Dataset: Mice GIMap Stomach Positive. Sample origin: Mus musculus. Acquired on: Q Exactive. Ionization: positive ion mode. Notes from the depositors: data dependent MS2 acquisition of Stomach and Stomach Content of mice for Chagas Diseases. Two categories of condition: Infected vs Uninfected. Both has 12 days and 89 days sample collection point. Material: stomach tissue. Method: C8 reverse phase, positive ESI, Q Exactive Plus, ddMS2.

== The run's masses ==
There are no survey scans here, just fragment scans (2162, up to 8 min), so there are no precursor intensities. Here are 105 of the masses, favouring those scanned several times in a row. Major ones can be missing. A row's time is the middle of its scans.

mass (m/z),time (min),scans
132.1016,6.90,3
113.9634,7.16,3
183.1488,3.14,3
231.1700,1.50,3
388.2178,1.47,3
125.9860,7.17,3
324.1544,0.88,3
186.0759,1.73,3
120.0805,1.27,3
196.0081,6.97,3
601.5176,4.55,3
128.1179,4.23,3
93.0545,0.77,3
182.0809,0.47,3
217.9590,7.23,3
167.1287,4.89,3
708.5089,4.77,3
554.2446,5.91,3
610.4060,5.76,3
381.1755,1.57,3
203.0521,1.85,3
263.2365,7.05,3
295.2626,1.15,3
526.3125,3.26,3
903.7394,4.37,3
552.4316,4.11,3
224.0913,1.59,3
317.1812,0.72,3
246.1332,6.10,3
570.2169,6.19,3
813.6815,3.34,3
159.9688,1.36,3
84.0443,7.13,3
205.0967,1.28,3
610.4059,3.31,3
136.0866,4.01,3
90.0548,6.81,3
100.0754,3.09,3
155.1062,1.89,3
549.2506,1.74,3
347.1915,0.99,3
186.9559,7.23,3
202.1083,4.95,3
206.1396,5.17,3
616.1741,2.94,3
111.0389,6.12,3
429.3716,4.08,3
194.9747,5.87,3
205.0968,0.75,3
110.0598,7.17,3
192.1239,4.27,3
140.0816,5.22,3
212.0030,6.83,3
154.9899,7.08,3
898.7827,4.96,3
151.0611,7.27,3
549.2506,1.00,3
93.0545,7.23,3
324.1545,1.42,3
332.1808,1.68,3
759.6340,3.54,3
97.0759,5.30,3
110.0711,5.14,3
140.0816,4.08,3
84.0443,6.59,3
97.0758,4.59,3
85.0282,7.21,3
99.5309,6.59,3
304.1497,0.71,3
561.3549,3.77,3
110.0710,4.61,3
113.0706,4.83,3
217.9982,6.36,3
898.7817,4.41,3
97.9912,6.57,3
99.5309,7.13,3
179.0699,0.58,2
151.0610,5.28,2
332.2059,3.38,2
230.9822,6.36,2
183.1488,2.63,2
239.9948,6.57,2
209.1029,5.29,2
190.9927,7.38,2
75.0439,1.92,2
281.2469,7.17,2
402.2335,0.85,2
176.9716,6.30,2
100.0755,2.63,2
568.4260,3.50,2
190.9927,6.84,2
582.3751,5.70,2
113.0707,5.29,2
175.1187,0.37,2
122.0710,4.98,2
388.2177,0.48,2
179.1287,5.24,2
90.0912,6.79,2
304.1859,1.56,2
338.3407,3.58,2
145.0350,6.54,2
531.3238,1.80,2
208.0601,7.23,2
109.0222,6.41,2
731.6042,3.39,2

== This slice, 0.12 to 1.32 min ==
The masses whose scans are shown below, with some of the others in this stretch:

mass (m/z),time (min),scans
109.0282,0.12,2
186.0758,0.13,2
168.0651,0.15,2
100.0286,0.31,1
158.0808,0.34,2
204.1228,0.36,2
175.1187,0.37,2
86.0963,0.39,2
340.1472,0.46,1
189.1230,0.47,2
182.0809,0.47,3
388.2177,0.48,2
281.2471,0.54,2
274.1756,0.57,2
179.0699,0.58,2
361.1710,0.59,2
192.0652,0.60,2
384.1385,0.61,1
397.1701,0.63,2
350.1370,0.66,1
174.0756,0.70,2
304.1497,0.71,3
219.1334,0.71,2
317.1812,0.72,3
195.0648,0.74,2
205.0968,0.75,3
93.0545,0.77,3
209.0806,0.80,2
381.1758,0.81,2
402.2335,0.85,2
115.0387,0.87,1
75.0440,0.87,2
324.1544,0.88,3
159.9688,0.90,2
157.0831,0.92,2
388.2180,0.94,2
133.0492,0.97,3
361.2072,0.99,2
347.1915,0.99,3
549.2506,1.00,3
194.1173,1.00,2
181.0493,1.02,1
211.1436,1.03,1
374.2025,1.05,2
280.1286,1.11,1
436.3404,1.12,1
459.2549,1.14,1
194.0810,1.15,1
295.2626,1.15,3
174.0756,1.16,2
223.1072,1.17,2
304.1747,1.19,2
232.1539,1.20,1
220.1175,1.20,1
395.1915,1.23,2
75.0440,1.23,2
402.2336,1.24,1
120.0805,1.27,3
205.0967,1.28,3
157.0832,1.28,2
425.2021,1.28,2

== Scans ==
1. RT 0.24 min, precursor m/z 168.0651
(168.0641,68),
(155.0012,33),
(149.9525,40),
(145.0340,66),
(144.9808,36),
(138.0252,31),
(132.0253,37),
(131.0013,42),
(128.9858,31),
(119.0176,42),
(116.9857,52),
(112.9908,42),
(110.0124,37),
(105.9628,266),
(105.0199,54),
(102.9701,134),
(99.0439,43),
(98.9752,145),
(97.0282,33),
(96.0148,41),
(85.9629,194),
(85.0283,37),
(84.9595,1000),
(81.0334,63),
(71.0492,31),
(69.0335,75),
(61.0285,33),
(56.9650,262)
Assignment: Best ion formula, uncertain: C8H10NO3+. Another ion of the same compound would help confirm this. Much of the strong signal is not assigned to this ion.

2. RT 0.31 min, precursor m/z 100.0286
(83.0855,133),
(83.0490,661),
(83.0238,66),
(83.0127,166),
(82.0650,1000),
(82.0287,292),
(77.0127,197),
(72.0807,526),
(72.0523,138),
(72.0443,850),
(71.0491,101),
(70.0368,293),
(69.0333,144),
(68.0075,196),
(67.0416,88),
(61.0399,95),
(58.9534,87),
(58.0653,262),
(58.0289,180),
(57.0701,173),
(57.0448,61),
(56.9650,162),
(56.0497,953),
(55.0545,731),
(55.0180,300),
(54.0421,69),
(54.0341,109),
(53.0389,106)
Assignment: Small ions: 58.0289 C2H4NO+, 55.0180 C3H3O+, 54.0341 C3H4N+.

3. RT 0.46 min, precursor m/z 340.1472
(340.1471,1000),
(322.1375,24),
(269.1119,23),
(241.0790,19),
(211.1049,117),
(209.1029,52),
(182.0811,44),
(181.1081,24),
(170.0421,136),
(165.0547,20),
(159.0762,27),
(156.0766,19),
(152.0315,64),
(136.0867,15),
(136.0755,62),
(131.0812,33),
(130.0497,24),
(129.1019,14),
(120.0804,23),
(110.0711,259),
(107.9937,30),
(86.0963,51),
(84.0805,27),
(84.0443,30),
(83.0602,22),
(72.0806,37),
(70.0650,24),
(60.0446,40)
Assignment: Best ion formula, uncertain: C13H23N3NaO6+.
Annotated peaks:
  340.1471 = C13H23N3NaO6+ (precursor)
  322.1375 = C13H21N3NaO5+
  269.1119 = C12H17N2O5+
  241.0790 = C8H14N2NaO5+
  211.1049 = C8H16N2NaO3+
  182.0811 = C9H12NO3+
  170.0421 = C5H9NNaO4+
  165.0547 = C9H9O3+
  159.0762 = C6H11N2O3+
  156.0766 = C6H10N3O2+
  152.0315 = C5H7NNaO3+
  136.0867 = C7H10N3+
  136.0755 = C8H10NO+
  131.0812 = C5H11N2O2+
  130.0497 = C5H8NO3+
  129.1019 = C6H13N2O+
  120.0804 = C8H10N+
  110.0711 = C5H8N3+
  86.0963 = C5H12N+
  84.0805 = C5H10N+
  84.0443 = C4H6NO+
  83.0602 = C4H7N2+
  72.0806 = C4H10N+
  70.0650 = C4H8N+
  60.0446 = C2H6NO+

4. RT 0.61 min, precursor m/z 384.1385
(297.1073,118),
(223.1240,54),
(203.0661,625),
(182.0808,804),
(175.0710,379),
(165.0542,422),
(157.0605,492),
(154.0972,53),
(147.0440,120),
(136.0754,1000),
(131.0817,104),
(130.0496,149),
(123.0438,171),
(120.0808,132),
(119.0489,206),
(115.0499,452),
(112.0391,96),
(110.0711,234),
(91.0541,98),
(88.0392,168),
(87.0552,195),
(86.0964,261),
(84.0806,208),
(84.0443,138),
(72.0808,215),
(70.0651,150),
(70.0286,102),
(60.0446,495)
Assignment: [M+H]+ of C16H21N3O8; a weak lead is Asp-Ser-Tyr, NC(CC(=O)O)C(=O)NC(CO)C(=O)NC(Cc1ccc(O)cc1)C(=O)O or something close to it.
Annotated peaks:
  297.1073 = C13H17N2O6+
  203.0661 = C7H11N2O5+
  182.0808 = C9H12NO3+
  175.0710 = C6H11N2O4+
  165.0542 = C9H9O3+
  157.0605 = C6H9N2O3+
  154.0972 = C7H12N3O+
  147.0440 = C9H7O2+
  136.0754 = C8H10NO+
  131.0817 = C5H11N2O2+
  130.0496 = C5H8NO3+
  123.0438 = C7H7O2+
  120.0808 = C8H10N+
  119.0489 = C8H7O+
  115.0499 = C4H7N2O2+
  112.0391 = C5H6NO2+
  110.0711 = C5H8N3+
  91.0541 = C7H7+
  88.0392 = C3H6NO2+
  87.0552 = C3H7N2O+
  86.0964 = C5H12N+
  84.0806 = C5H10N+
  84.0443 = C4H6NO+
  72.0808 = C4H10N+
  70.0651 = C4H8N+
  70.0286 = C3H4NO+
  60.0446 = C2H6NO+

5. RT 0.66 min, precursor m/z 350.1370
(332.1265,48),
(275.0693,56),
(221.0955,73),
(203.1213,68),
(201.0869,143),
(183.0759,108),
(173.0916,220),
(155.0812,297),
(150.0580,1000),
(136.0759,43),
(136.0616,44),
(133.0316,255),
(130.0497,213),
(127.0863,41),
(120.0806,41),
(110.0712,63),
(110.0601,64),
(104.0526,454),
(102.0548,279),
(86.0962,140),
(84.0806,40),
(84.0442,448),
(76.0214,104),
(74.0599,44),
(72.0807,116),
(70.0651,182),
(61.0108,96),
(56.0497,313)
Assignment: [M+H]+ of C13H23N3O6S; a weak lead is Glu-Ala-Met, CSCCC(NC(=O)C(C)NC(=O)C(N)CCC(=O)O)C(=O)O or something close to it.
Annotated peaks:
  332.1265 = C13H22N3O5S+
  275.0693 = C10H15N2O5S+
  221.0955 = C8H17N2O3S+
  203.1213 = C9H19N2OS+
  201.0869 = C8H13N2O4+
  183.0759 = C8H11N2O3+
  173.0916 = C7H13N2O3+
  155.0812 = C7H11N2O2+
  150.0580 = C5H12NO2S+
  136.0759 = C8H10NO+
  133.0316 = C5H9O2S+
  130.0497 = C5H8NO3+
  127.0863 = C6H11N2O+
  120.0806 = C8H10N+
  110.0712 = C5H8N3+
  110.0601 = C6H8NO+
  104.0526 = C4H10NS+
  102.0548 = C4H8NO2+
  86.0962 = C5H12N+
  84.0806 = C5H10N+
  84.0442 = C4H6NO+
  76.0214 = C2H6NS+
  74.0599 = C3H8NO+
  72.0807 = C4H10N+
  70.0651 = C4H8N+
  61.0108 = C2H5S+
  56.0497 = C3H6N+

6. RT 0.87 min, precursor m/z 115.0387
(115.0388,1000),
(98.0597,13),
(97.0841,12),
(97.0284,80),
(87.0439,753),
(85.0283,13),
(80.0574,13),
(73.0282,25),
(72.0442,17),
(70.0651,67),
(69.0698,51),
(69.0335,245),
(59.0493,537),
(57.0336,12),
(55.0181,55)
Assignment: Ion formula C5H7O3+; adduct and structure open.
Annotated peaks:
  115.0388 = C5H7O3+ (precursor)
  97.0284 = C5H5O2+
  87.0439 = C4H7O2+
  69.0335 = C4H5O+
  59.0493 = C3H7O+
  55.0181 = C3H3O+

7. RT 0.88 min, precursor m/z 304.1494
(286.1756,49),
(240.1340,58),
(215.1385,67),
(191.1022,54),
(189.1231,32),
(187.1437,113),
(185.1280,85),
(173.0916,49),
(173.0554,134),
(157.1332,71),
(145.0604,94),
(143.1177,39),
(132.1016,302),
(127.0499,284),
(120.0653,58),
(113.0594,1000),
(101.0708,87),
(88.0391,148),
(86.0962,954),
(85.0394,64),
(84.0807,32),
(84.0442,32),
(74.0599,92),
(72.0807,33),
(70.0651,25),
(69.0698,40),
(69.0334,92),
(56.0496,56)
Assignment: C12H22N3O6+; most likely C12H21N3O6 as [M+H]+. No structure assigned.
Structure candidates for C12H21N3O6 [M+H]+, most likely first:
  Asp-Gly-Leu, CC(C)CC(NC(=O)CNC(=O)C(N)CC(=O)O)C(=O)O, p=16%
  Asp-Gly-Ile, CCC(C)C(NC(=O)CNC(=O)C(N)CC(=O)O)C(=O)O, p=13%
  other, p=71%
Annotated peaks:
  240.1340 = C11H18N3O3+
  215.1385 = C10H19N2O3+
  191.1022 = C7H15N2O4+
  187.1437 = C9H19N2O2+
  185.1280 = C9H17N2O2+
  173.0916 = C7H13N2O3+
  173.0554 = C6H9N2O4+
  157.1332 = C8H17N2O+
  145.0604 = C5H9N2O3+
  132.1016 = C6H14NO2+
  127.0499 = C5H7N2O2+
  120.0653 = C4H10NO3+
  113.0594 = C6H9O2+
  101.0708 = C4H9N2O+
  88.0391 = C3H6NO2+
  86.0962 = C5H12N+
  85.0394 = C3H5N2O+
  74.0599 = C3H8NO+
  69.0334 = C4H5O+
  56.0496 = C3H6N+

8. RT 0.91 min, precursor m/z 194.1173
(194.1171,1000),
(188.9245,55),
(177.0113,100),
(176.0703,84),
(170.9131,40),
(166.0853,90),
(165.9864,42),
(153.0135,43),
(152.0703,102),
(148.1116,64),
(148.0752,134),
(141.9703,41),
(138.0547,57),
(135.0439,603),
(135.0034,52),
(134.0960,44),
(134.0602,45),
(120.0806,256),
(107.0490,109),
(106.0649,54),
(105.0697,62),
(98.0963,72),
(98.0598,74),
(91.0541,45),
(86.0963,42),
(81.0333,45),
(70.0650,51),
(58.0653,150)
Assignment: Ion formula C11H16NO2+; adduct and structure open.
Structure candidates, most likely first:
  isoproterenol, CC(C)NCC(O)c1ccc(O)c(O)c1 as [M+H-H2O]+, p=12%
  2-phenyl-2-(propan-2-ylamino)acetic acid, CC(C)NC(C(=O)O)c1ccccc1 as [M+H]+, p=4%
  2-phenyl-2-(propylamino)acetic acid, CCCNC(C(=O)O)c1ccccc1 as [M+H]+, p=4%
  other, p=80%
Annotated peaks:
  194.1171 = C11H16NO2+ (precursor)
  166.0853 = C9H12NO2+
  152.0703 = C8H10NO2+
  148.1116 = C10H14N+
  148.0752 = C9H10NO+
  138.0547 = C7H8NO2+
  135.0439 = C8H7O2+
  134.0960 = C9H12N+
  134.0602 = C8H8NO+
  120.0806 = C8H10N+
  107.0490 = C7H7O+
  106.0649 = C7H8N+
  105.0697 = C8H9+
  98.0963 = C6H12N+
  98.0598 = C5H8NO+
  91.0541 = C7H7+
  86.0963 = C5H12N+
  81.0333 = C5H5O+
  70.0650 = C4H8N+
  58.0653 = C3H8N+

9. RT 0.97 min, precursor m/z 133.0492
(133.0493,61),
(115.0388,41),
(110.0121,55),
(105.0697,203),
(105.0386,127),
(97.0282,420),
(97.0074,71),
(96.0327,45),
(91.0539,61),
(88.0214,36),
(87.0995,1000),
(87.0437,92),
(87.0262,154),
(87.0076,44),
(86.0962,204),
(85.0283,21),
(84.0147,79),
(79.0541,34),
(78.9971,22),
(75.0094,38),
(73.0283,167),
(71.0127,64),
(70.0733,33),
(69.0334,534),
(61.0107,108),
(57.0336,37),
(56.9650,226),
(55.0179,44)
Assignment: Mass differences fit 2 H2O to 97.0282, C2H4O2 to 73.0283, CH2O2 + H2O to 69.0334. Small ions: 87.0437 C4H7O2+, 73.0283 C3H5O2+, 71.0127 C3H3O2+, 69.0334 C4H5O+.

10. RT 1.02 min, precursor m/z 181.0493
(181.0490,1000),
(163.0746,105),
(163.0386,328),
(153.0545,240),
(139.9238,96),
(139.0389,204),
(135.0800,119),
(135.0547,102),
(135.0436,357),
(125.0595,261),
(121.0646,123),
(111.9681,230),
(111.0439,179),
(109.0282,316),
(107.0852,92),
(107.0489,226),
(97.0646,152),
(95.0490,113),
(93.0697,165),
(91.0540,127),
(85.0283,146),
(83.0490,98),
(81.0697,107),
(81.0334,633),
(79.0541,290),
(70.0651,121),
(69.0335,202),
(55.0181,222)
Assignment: The ion is best explained as C9H9O4+.
Annotated peaks:
  181.0490 = C9H9O4+ (precursor)
  163.0386 = C9H7O3+
  153.0545 = C8H9O3+
  139.0389 = C7H7O3+
  135.0436 = C8H7O2+
  125.0595 = C7H9O2+
  111.0439 = C6H7O2+
  109.0282 = C6H5O2+
  107.0489 = C7H7O+
  97.0646 = C6H9O+
  95.0490 = C6H7O+
  93.0697 = C7H9+
  91.0540 = C7H7+
  85.0283 = C4H5O2+
  83.0490 = C5H7O+
  81.0697 = C6H9+
  81.0334 = C5H5O+
  79.0541 = C6H7+
  69.0335 = C4H5O+
  55.0181 = C3H3O+

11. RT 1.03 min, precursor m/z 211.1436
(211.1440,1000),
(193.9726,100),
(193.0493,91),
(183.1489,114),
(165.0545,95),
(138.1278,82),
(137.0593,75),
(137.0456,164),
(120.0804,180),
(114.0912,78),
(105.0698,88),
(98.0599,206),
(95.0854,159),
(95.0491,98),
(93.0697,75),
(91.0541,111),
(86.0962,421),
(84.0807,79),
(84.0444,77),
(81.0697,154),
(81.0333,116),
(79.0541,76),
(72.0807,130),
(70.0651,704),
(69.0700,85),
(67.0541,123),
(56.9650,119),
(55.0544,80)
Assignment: C11H19N2O2+; most likely C11H18N2O2 as [M+H]+. No structure assigned.
Structure candidates for C11H18N2O2 [M+H]+, most likely first:
  Cyclo(proline-leucine), CC(C)CC1NC(=O)C2CCCN2C1=O, p=48%
  other, p=52%
Annotated peaks:
  211.1440 = C11H19N2O2+ (precursor)
  183.1489 = C10H19N2O+
  138.1278 = C9H16N+
  137.0593 = C8H9O2+
  120.0804 = C8H10N+
  114.0912 = C6H12NO+
  105.0698 = C8H9+
  98.0599 = C5H8NO+
  95.0854 = C7H11+
  95.0491 = C6H7O+
  93.0697 = C7H9+
  91.0541 = C7H7+
  86.0962 = C5H12N+
  84.0807 = C5H10N+
  84.0444 = C4H6NO+
  81.0697 = C6H9+
  81.0333 = C5H5O+
  79.0541 = C6H7+
  72.0807 = C4H10N+
  70.0651 = C4H8N+
  69.0700 = C5H9+
  67.0541 = C5H7+
  55.0544 = C4H7+

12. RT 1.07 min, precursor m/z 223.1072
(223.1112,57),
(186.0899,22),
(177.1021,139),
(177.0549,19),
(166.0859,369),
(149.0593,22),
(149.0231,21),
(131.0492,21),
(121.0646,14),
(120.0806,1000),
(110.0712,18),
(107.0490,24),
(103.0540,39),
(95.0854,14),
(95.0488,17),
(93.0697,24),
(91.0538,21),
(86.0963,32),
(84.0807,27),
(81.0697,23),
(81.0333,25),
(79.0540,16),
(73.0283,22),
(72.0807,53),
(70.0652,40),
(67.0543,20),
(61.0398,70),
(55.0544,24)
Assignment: [M+H]+ of C11H14N2O3: Glycyl-phenylalanine, NCC(=O)NC(Cc1ccccc1)C(=O)O, or an isomer much like it.
Annotated peaks:
  177.1021 = C10H13N2O+
  166.0859 = C9H12NO2+
  120.0806 = C8H10N+
  72.0807 = C4H10N+
  70.0652 = C4H8N+

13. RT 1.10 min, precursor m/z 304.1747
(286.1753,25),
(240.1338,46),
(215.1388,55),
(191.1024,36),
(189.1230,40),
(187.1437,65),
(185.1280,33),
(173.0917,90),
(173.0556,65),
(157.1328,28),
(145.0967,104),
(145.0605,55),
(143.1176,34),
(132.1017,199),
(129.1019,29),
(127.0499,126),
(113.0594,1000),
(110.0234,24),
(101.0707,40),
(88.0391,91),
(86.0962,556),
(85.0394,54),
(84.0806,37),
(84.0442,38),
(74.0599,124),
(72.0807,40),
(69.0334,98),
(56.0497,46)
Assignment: Ion formula C14H26NO6+; adduct and structure open. Class: Carboxylic acids and derivatives.
Annotated peaks:
  113.0594 = C6H9O2+
  69.0334 = C4H5O+

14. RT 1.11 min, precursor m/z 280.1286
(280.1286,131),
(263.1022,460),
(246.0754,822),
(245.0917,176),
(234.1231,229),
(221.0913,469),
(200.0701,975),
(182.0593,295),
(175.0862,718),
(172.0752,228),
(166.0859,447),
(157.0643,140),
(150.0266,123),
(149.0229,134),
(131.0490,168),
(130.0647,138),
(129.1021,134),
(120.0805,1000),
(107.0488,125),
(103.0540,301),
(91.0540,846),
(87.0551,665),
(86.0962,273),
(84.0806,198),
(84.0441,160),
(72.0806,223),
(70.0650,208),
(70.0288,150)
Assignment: [M+H]+, C13H17N3O4, NC(=O)CC(N)C(=O)NC(Cc1ccccc1)C(=O)O, asparaginyl-phenylalanine [level 2].
Annotated peaks:
  280.1286 = C13H18N3O4+ (precursor)
  263.1022 = C13H15N2O4+
  245.0917 = C13H13N2O3+
  234.1231 = C12H16N3O2+
  221.0913 = C11H13N2O3+
  200.0701 = C12H10NO2+
  182.0593 = C12H8NO+
  175.0862 = C10H11N2O+
  172.0752 = C11H10NO+
  166.0859 = C9H12NO2+
  157.0643 = C11H9O+
  149.0229 = C8H5O3+
  131.0490 = C9H7O+
  130.0647 = C9H8N+
  120.0805 = C8H10N+ phenylalanine immonium
  107.0488 = C7H7O+
  103.0540 = C8H7+
  91.0540 = C7H7+ benzyl/tropylium
  87.0551 = C3H7N2O+
  86.0962 = C5H12N+
  84.0806 = C5H10N+
  72.0806 = C4H10N+
  70.0650 = C4H8N+
  70.0288 = C3H4NO+

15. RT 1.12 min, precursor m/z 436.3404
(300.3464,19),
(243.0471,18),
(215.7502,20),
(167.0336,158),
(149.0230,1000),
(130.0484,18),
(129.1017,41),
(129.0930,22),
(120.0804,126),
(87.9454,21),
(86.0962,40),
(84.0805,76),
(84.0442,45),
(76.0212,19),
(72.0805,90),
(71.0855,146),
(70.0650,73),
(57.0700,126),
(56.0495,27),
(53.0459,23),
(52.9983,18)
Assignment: C26H46NO4+; most likely C26H42O4 as [M+NH4]+. No structure assigned.
Annotated peaks:
  167.0336 = C8H7O4+
  149.0230 = C8H5O3+
  71.0855 = C5H11+
  57.0700 = C4H9+

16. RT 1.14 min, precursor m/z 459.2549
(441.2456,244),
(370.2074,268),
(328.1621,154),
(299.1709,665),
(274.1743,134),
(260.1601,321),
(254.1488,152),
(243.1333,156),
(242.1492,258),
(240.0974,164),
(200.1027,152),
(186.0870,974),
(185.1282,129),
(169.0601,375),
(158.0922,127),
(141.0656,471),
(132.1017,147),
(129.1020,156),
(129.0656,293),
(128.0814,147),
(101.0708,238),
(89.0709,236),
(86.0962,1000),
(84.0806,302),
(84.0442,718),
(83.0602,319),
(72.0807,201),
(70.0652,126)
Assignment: C19H35N6O7+; most likely C19H34N6O7 as [M+H]+. No structure assigned.
Annotated peaks:
  441.2456 = C19H33N6O6+
  370.2074 = C16H28N5O5+
  299.1709 = C13H23N4O4+
  260.1601 = C11H22N3O4+
  254.1488 = C12H20N3O3+
  243.1333 = C11H19N2O4+
  242.1492 = C11H20N3O3+
  240.0974 = C10H14N3O4+
  200.1027 = C8H14N3O3+
  186.0870 = C7H12N3O3+
  185.1282 = C9H17N2O2+
  169.0601 = C7H9N2O3+
  158.0922 = C6H12N3O2+
  141.0656 = C6H9N2O2+
  132.1017 = C6H14NO2+
  129.1020 = C6H13N2O+
  129.0656 = C5H9N2O2+
  128.0814 = C5H10N3O+
  101.0708 = C4H9N2O+
  89.0709 = C3H9N2O+
  86.0962 = C5H12N+
  84.0806 = C5H10N+
  84.0442 = C4H6NO+
  83.0602 = C4H7N2+
  72.0807 = C4H10N+
  70.0652 = C4H8N+

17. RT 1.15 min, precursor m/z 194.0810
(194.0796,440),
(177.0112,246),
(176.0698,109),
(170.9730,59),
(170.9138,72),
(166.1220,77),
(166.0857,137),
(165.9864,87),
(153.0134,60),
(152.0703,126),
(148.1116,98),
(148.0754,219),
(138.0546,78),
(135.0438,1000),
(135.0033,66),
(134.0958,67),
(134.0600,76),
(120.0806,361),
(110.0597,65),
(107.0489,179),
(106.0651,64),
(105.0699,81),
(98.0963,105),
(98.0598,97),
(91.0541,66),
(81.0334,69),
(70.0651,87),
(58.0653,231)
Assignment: C10H12NO3+; most likely C10H11NO3 as [M+H]+. No structure assigned.
Structure candidates for C10H11NO3 [M+H]+, most likely first:
  N-Formyl-phenylalanine, O=CNC(Cc1ccccc1)C(=O)O, p=20%
  Phenylacetylglycine, O=C(O)CNC(=O)Cc1ccccc1, p=4%
  other, p=76%
Annotated peaks:
  194.0796 = C10H12NO3+ (precursor)
  176.0698 = C10H10NO2+
  166.0857 = C9H12NO2+
  152.0703 = C8H10NO2+
  148.0754 = C9H10NO+
  138.0546 = C7H8NO2+
  135.0438 = C8H7O2+
  134.0600 = C8H8NO+
  120.0806 = C8H10N+
  110.0597 = C6H8NO+
  107.0489 = C7H7O+
  106.0651 = C7H8N+
  105.0699 = C8H9+
  98.0598 = C5H8NO+
  91.0541 = C7H7+
  81.0334 = C5H5O+
  70.0651 = C4H8N+
  58.0653 = C3H8N+

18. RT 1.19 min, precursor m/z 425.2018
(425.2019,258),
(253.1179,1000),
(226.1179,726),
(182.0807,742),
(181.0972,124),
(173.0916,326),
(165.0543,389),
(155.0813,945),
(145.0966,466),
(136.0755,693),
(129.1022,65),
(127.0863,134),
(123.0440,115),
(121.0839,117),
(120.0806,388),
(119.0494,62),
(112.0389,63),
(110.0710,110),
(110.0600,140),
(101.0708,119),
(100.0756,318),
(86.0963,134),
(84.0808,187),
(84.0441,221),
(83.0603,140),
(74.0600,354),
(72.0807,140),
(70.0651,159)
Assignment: C19H29N4O7+; most likely C19H28N4O7 as [M+H]+. No structure assigned. Class: Polypeptides.
Structure candidates for C19H28N4O7 [M+H]+, most likely first:
  CC(N)C(=O)NC(C(=O)NC(C)C(=O)NC(Cc1ccc(O)cc1)C(=O)O)C(C)O (in silico), p=18%
  CC(NC(=O)C(C)NC(=O)C(N)C(C)O)C(=O)NC(Cc1ccc(O)cc1)C(=O)O (in silico), p=3%
  other, p=79%
Annotated peaks:
  425.2019 = C19H29N4O7+ (precursor)
  253.1179 = C12H17N2O4+
  226.1179 = C10H16N3O3+
  182.0807 = C9H12NO3+
  181.0972 = C9H13N2O2+
  173.0916 = C7H13N2O3+
  165.0543 = C9H9O3+
  155.0813 = C7H11N2O2+
  145.0966 = C6H13N2O2+
  136.0755 = C8H10NO+
  129.1022 = C6H13N2O+
  127.0863 = C6H11N2O+
  123.0440 = C7H7O2+
  120.0806 = C8H10N+
  119.0494 = C8H7O+
  112.0389 = C5H6NO2+
  110.0710 = C5H8N3+
  110.0600 = C6H8NO+
  101.0708 = C4H9N2O+
  100.0756 = C5H10NO+
  86.0963 = C5H12N+
  84.0808 = C5H10N+
  84.0441 = C4H6NO+
  83.0603 = C4H7N2+
  74.0600 = C3H8NO+
  72.0807 = C4H10N+
  70.0651 = C4H8N+

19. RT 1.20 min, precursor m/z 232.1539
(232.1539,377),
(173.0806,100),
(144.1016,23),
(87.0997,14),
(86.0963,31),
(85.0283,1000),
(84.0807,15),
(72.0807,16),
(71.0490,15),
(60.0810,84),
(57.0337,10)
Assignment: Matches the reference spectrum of CAR 4:0: C11H22NO4, ion [M]+.
Annotated peaks:
  232.1539 = C11H22NO4+ (precursor)
  173.0806 = C8H13O4+
  144.1016 = C7H14NO2+
  85.0283 = C4H5O2+
  71.0490 = C4H7O+
  60.0810 = C3H10N+
  57.0337 = C3H5O+

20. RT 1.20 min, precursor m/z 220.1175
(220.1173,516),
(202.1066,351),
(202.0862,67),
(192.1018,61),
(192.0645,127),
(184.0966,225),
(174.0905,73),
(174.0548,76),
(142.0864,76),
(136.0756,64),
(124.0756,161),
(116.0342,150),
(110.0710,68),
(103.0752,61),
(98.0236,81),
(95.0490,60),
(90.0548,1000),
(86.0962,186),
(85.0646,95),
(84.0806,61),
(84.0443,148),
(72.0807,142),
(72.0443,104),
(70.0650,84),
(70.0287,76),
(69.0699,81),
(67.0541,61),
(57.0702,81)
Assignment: Formula C9H17NO5, ion [M+H]+. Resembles pantothenic acid (C(CC(=O)O)NC(=O)C(O)C(C)(C)CO) but not peak for peak; possibly an isomer.
Annotated peaks:
  220.1173 = C9H18NO5+ (precursor)
  202.1066 = C9H16NO4+
  184.0966 = C9H14NO3+
  142.0864 = C7H12NO2+
  124.0756 = C7H10NO+
  116.0342 = C4H6NO3+
  103.0752 = C5H11O2+
  98.0236 = C4H4NO2+
  95.0490 = C6H7O+
  90.0548 = C3H8NO2+
  86.0962 = C5H12N+
  85.0646 = C5H9O+
  72.0443 = C3H6NO+
  70.0287 = C3H4NO+
  69.0699 = C5H9+
  67.0541 = C5H7+
  57.0702 = C4H9+

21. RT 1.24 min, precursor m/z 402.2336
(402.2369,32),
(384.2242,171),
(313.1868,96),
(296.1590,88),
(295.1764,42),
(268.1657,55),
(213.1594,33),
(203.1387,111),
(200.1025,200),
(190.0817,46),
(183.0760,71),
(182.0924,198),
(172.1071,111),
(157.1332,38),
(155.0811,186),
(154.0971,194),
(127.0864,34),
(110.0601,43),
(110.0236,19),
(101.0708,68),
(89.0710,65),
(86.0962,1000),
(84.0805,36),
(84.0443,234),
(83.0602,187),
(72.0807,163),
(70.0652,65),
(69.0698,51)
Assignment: C17H32N5O6+; most likely C17H31N5O6 as [M+H]+. No structure assigned. Class: Polypeptides.
Structure candidates for C17H31N5O6 [M+H]+, most likely first:
  CCC(C)C(NC(=O)C(C)NC(=O)C(N)CCC(N)=O)C(=O)NC(C)C(=O)O (in silico), p=19%
  other, p=81%
Annotated peaks:
  402.2369 = C17H32N5O6+ (precursor)
  384.2242 = C17H30N5O5+
  313.1868 = C14H25N4O4+
  296.1590 = C14H22N3O4+
  295.1764 = C14H23N4O3+
  268.1657 = C13H22N3O3+
  203.1387 = C9H19N2O3+
  200.1025 = C8H14N3O3+
  190.0817 = C6H12N3O4+
  183.0760 = C8H11N2O3+
  182.0924 = C8H12N3O2+
  172.1071 = C7H14N3O2+
  155.0811 = C7H11N2O2+
  154.0971 = C7H12N3O+
  110.0601 = C6H8NO+
  101.0708 = C4H9N2O+
  89.0710 = C3H9N2O+
  86.0962 = C5H12N+
  84.0443 = C4H6NO+
  83.0602 = C4H7N2+
  72.0807 = C4H10N+
  70.0652 = C4H8N+
  69.0698 = C5H9+

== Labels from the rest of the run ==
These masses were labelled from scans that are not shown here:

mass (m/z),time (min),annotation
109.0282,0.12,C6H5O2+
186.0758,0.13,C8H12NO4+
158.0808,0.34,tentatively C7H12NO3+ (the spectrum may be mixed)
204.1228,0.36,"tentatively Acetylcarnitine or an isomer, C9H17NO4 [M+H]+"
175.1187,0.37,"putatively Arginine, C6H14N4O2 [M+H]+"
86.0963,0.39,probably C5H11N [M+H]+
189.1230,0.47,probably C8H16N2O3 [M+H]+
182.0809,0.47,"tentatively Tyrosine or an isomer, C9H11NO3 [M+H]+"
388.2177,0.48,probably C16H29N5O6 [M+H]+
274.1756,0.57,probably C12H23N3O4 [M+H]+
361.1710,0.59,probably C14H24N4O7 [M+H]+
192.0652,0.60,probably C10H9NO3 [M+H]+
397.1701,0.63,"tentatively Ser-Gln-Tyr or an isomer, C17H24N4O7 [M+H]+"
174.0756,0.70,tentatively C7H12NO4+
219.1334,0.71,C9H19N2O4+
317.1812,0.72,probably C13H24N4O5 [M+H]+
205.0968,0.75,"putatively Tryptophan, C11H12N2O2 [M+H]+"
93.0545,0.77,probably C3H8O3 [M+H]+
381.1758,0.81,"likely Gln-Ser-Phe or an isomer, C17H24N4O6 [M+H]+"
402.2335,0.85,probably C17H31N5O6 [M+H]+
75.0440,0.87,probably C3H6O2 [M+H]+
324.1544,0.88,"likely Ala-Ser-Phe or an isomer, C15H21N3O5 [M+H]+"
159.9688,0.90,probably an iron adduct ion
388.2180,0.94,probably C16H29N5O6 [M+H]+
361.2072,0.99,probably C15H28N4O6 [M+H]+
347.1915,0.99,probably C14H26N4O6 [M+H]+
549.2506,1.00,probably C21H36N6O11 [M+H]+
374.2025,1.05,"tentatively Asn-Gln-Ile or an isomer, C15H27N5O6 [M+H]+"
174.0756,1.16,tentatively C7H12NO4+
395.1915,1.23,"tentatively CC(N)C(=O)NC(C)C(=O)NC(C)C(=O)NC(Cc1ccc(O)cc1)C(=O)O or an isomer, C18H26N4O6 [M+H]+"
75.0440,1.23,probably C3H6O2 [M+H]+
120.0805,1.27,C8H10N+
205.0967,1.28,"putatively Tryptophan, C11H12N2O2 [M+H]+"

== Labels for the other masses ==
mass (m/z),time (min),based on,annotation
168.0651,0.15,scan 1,tentatively C8H10NO3+ (the spectrum may be mixed)
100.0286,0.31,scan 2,unassigned
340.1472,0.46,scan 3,tentatively C13H23N3NaO6+
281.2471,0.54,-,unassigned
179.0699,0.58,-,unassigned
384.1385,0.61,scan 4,"tentatively Asp-Ser-Tyr or an isomer, C16H21N3O8 [M+H]+"
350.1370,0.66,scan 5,"tentatively Glu-Ala-Met or an isomer, C13H23N3O6S [M+H]+"
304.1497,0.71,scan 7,probably C12H21N3O6 [M+H]+
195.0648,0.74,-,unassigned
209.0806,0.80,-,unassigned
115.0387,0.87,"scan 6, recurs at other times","C5H7O3+ (perhaps background, or a peak's tail)"
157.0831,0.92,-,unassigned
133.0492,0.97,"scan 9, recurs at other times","unassigned (perhaps background, or a peak's tail)"
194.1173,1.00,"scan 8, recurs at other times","C11H16NO2+ (perhaps background, or a peak's tail)"
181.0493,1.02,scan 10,C9H9O4+
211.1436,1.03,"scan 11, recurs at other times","probably C11H18N2O2 [M+H]+ (perhaps background, or a peak's tail)"
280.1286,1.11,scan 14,"putatively asparaginyl-phenylalanine, C13H17N3O4 [M+H]+"
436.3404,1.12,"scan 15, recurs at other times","probably C26H42O4 [M+NH4]+ (perhaps background, or a peak's tail)"
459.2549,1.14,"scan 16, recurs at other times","probably C19H34N6O7 [M+H]+ (perhaps background, or a peak's tail)"
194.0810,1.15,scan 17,probably C10H11NO3 [M+H]+
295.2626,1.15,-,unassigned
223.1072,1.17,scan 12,"Glycyl-phenylalanine or an isomer, C11H14N2O3 [M+H]+"
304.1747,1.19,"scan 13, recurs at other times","C14H26NO6+ (perhaps background, or a peak's tail)"
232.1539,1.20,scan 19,"putatively CAR 4:0, C11H22NO4 [M]+"
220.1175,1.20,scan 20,"tentatively pantothenic acid or an isomer, C9H17NO5 [M+H]+"
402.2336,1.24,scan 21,probably C17H31N5O6 [M+H]+
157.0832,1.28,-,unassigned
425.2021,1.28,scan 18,probably C19H28N4O7 [M+H]+